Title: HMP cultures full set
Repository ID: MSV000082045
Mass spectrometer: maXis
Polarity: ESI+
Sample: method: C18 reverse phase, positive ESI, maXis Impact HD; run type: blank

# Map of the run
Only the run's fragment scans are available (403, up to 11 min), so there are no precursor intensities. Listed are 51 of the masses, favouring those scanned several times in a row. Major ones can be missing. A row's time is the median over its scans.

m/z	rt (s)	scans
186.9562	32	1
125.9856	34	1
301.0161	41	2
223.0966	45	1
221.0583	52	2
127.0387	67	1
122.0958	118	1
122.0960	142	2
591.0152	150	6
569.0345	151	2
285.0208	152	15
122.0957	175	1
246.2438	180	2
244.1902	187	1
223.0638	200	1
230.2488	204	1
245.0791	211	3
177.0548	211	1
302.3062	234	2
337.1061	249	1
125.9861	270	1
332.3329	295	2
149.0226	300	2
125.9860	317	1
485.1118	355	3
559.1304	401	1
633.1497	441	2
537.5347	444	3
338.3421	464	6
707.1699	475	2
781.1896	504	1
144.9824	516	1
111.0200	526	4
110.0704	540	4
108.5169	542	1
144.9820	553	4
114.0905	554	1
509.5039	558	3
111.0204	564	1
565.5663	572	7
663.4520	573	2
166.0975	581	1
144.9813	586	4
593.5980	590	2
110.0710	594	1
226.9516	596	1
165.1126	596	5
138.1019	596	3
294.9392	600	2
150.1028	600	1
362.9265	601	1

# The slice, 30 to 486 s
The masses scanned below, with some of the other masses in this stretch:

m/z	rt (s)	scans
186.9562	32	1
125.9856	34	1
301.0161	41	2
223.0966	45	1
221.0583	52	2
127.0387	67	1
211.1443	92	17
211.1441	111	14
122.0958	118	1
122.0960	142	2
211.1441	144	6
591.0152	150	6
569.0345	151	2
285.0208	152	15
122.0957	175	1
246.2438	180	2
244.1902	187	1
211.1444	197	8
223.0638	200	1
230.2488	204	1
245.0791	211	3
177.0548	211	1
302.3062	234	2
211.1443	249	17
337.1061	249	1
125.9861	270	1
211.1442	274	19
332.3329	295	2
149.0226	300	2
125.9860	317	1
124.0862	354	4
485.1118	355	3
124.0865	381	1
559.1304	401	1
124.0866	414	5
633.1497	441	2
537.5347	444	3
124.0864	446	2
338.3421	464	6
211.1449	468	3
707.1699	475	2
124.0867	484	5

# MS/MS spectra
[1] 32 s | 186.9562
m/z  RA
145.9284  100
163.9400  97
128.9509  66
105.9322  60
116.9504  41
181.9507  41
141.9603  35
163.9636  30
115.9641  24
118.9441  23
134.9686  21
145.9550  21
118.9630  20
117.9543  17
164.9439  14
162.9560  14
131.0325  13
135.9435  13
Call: Likely inorganic or metal-containing ion. This scan alone may not settle the call. Confidence 0.78.

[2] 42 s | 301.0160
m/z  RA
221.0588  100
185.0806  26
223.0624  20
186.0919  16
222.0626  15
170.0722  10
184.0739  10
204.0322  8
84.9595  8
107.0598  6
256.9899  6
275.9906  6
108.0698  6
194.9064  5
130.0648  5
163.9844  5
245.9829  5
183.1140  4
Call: Losses from the precursor: SO3 to 221.0588.

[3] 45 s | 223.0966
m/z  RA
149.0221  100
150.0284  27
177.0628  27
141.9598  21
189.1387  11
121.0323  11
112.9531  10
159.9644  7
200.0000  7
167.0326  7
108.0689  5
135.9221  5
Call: Likely formula C12H14O4 ([M+H]+, ion C12H15O4+). Some main peaks are unassigned, so the spectrum may be mixed.

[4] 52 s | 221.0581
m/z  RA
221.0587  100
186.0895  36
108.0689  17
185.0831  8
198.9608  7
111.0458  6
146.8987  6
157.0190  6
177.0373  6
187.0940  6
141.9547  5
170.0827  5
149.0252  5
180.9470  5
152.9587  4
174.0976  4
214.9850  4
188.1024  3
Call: The ion is C10H10ClN4+. This scan alone may not settle the call.

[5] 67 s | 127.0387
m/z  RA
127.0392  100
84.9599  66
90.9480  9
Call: Ion formula probably C6H7O3+. This scan alone may not settle the call.

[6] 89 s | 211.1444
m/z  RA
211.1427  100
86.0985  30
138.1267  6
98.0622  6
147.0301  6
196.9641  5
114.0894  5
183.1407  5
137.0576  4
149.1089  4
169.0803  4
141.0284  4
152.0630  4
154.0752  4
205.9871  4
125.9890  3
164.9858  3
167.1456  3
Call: Ion formula probably C11H19N2O2+.

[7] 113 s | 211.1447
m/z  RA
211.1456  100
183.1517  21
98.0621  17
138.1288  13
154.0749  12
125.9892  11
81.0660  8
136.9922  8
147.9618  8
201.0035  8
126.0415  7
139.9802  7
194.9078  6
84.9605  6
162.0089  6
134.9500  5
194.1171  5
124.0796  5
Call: Losses from the precursor: NH3 to 194.1171.

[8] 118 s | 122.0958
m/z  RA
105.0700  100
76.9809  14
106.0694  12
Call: The ion is C8H12N+. Confidence 1.00.
Annotated peaks:
105.0700 C8H9+ loss of NH3

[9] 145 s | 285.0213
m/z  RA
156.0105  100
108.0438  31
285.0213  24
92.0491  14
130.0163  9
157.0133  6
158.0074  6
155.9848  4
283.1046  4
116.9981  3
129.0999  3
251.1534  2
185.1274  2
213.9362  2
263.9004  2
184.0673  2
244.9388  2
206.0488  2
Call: [M+H]+ of Sulfachloropyridazine (C10H9ClN4O2S); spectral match. Nc1ccc(S(=O)(=O)Nc2ccc(Cl)nn2)cc1 Could also be Sulfaclozine (Nc1ccc(S(=O)(=O)Nc2cncc(Cl)n2)cc1). Compound class: Benzene and substituted derivatives.
Annotated peaks:
92.0491 C6H6N+
108.0438 C6H6NO+
130.0163 C4H5ClN3+
156.0105 C6H6NO2S+
285.0213 C10H10ClN4O2S+ precursor

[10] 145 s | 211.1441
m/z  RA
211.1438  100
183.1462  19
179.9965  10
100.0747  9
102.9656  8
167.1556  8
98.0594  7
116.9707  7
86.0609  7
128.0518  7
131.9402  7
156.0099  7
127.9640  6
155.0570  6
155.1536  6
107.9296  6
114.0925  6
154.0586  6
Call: Likely formula C11H18N2O2 ([M+H]+, ion C11H19N2O2+).

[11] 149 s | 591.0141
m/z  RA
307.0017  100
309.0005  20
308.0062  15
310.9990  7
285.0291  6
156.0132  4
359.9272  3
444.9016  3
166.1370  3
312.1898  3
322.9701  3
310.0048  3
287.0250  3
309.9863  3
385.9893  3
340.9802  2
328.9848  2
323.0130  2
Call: Appears at about the same time as scan 9, and together they fit one molecule, C10H9ClN4O2S, as [M+H]+ there and [2M+Na]+ here. The ion is then C20H18Cl2N8NaO4S2+.

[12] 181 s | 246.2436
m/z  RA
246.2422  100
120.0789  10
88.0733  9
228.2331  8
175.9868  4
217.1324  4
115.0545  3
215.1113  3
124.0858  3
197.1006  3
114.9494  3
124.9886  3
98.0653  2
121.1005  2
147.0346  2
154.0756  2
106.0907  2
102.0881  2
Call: Ion formula probably C14H32NO2+.

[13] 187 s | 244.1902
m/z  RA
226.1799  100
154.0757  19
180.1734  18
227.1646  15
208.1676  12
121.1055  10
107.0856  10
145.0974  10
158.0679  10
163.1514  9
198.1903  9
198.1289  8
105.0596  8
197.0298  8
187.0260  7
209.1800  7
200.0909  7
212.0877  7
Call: [M+H]+ of C13H25NO3; probably N-Undecanoylglycine, CCCCCCCCCCC(=O)NCC(=O)O or a near isomer. Confidence 0.80. Likely class: Carboxylic acids and derivatives.
Annotated peaks:
107.0856 C8H11+
180.1734 C12H22N+ loss of CH2O2 + H2O
208.1676 C13H22NO+ loss of 2 H2O
226.1799 C13H24NO2+ loss of H2O
227.1646 C13H23O3+ loss of NH3

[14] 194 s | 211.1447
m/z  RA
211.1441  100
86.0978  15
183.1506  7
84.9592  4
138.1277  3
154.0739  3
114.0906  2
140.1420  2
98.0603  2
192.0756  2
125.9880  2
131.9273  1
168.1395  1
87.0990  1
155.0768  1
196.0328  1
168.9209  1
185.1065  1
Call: The ion is C11H19N2O2+. This scan alone may not settle the call.

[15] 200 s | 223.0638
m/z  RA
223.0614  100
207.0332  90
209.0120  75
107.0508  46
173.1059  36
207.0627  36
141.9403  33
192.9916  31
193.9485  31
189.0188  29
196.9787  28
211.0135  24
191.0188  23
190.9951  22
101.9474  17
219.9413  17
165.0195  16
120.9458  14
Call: Likely siloxane background ion. This scan alone may not settle the call. Confidence 0.93.

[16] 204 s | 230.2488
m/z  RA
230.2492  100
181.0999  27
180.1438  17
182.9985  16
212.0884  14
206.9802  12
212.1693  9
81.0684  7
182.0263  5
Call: Ion formula probably C14H32NO+. This scan alone may not settle the call.

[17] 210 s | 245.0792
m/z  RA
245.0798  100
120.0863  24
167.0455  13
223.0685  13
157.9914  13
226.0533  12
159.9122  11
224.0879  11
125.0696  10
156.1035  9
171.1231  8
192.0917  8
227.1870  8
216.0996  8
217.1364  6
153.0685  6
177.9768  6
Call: Ion formula probably C12H14NaO4+. This scan alone may not settle the call.

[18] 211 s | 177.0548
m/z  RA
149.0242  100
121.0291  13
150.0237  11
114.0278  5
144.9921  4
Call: The ion is C10H9O3+. This scan alone may not settle the call.

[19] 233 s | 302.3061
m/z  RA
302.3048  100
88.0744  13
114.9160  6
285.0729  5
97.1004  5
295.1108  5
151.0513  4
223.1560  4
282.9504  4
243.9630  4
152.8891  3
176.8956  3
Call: Ion formula probably C18H40NO2+.

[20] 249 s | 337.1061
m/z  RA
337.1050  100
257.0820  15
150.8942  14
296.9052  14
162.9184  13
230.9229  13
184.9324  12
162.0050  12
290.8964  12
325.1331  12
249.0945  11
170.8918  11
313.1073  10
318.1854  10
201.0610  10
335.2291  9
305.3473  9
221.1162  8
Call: Ion formula probably C18H18NaO5+. This ion alone may not settle the call.

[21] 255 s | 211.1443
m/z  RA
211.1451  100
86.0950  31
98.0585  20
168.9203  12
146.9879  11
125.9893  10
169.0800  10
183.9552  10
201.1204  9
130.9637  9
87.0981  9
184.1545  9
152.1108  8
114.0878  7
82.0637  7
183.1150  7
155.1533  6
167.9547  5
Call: Likely formula C11H18N2O2 ([M+H]+, ion C11H19N2O2+).

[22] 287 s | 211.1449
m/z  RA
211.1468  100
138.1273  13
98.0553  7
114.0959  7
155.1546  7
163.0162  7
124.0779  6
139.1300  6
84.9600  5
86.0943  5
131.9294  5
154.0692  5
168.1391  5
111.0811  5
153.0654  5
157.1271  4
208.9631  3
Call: Losses from the precursor: HNCO to 168.1391. Small ions: 168.1391 C10H18NO+, 155.1546 C9H19N2+, 138.1273 C9H16N+, 111.0811 C7H11O+.

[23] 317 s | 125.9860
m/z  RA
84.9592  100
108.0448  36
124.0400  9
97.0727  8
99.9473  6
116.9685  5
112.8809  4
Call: Probably not a sample metabolite as such: calcium adduct ion, CaC3H4NO2+. This scan alone may not settle the call. Confidence 0.58.

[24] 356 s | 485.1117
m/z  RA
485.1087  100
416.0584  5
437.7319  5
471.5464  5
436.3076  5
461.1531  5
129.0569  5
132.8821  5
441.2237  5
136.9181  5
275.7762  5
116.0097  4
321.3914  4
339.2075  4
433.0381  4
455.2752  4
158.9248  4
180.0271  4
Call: Ion formula probably C23H21F3N2NaO3S+. This ion alone may not settle the call.

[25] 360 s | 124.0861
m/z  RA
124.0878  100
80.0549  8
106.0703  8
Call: Ion formula probably C6H10N3+. This scan alone may not settle the call.

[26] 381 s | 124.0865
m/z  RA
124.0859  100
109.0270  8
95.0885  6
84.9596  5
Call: Ion formula probably C6H10N3+. This scan alone may not settle the call.

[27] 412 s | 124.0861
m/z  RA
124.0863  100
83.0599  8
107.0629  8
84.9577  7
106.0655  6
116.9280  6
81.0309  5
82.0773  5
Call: Ion formula probably C6H10N3+.

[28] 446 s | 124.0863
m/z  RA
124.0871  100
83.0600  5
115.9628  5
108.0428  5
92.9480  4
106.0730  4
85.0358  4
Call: The ion is C6H10N3+. This scan alone may not settle the call.

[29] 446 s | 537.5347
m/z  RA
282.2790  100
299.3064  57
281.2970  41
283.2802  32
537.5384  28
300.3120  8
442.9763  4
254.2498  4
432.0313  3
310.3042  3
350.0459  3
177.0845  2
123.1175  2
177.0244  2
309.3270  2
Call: Tentatively N-[2-(hexadecanoylamino)ethyl]hexadecanamide, CCCCCCCCCCCCCCCC(=O)NCCNC(=O)CCCCCCCCCCCCCCC or a related isomer (C34H68N2O2, [M+H]+). Confidence 0.63. Likely class: Fatty Acyls. This scan alone may not settle the call.
Annotated peaks:
282.2790 C18H36NO+
299.3064 C18H39N2O+
537.5384 C34H69N2O2+ precursor

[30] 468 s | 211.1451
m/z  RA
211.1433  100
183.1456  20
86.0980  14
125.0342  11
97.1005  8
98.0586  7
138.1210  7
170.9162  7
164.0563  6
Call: The ion is C11H19N2O2+. This scan alone may not settle the call.

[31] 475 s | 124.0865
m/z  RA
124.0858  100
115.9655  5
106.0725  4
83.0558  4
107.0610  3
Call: Likely formula C6H9N3 ([M+H]+, ion C6H10N3+).

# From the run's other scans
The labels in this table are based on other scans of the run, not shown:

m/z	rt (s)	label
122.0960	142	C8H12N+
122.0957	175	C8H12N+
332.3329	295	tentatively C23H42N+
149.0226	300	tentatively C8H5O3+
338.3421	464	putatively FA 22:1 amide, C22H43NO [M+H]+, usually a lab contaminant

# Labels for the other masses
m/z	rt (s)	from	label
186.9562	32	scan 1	probably an inorganic or metal-containing ion
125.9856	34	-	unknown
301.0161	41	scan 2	unknown
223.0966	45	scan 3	probably C12H14O4 [M+H]+ (the spectrum may be mixed)
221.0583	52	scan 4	probably C10H10ClN4+
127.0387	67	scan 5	tentatively C6H7O3+
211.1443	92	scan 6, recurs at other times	tentatively C11H19N2O2+ (perhaps background, or a peak's tail)
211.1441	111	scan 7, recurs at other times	unknown (perhaps background, or a peak's tail)
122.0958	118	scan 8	C8H12N+
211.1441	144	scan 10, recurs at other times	probably C11H18N2O2 [M+H]+ (perhaps background, or a peak's tail)
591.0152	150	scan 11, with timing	probably [2M+Na]+ of the molecule that gives 285.0208 (putatively Sulfachloropyridazine or an isomer), often an added standard
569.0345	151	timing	probably [2M+H]+ of the molecule that gives 285.0208 (putatively Sulfachloropyridazine or an isomer), often an added standard
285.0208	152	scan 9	putatively Sulfachloropyridazine or an isomer, C10H9ClN4O2S [M+H]+, often an added standard
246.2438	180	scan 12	tentatively C14H32NO2+
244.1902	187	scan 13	likely N-Undecanoylglycine or an isomer, C13H25NO3 [M+H]+
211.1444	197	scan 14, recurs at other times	probably C11H19N2O2+ (perhaps background, or a peak's tail)
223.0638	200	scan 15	probably a siloxane background ion
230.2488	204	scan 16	tentatively C14H32NO+
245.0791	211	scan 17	tentatively C12H14NaO4+
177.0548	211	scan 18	probably C10H9O3+
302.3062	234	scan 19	tentatively C18H40NO2+
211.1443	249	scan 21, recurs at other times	probably C11H18N2O2 [M+H]+ (perhaps background, or a peak's tail)
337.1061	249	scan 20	tentatively C18H18NaO5+
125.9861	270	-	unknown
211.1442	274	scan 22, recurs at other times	unknown (perhaps background, or a peak's tail)
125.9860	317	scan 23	probably a calcium adduct ion
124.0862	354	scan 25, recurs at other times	tentatively C6H10N3+ (perhaps background, or a peak's tail)
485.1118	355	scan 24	tentatively C23H21F3N2NaO3S+
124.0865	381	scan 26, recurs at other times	tentatively C6H10N3+ (perhaps background, or a peak's tail)
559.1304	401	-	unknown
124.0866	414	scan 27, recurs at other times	tentatively C6H10N3+ (perhaps background, or a peak's tail)
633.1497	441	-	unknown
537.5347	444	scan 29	tentatively N-[2-(hexadecanoylamino)ethyl]hexadecanamide or an isomer, C34H68N2O2 [M+H]+, usually a lab contaminant
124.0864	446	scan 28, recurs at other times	probably C6H10N3+ (perhaps background, or a peak's tail)
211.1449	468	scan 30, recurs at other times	probably C11H19N2O2+ (perhaps background, or a peak's tail)
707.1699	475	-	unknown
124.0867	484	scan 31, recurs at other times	probably C6H9N3 [M+H]+ (perhaps background, or a peak's tail)

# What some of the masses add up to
- At 152 s, 3 masses probably come from one molecule, putatively Sulfachloropyridazine or an isomer (C10H9ClN4O2S), often an added standard: 285.0208 [M+H]+, 569.0345 [2M+H]+ and 591.0152 [2M+Na]+.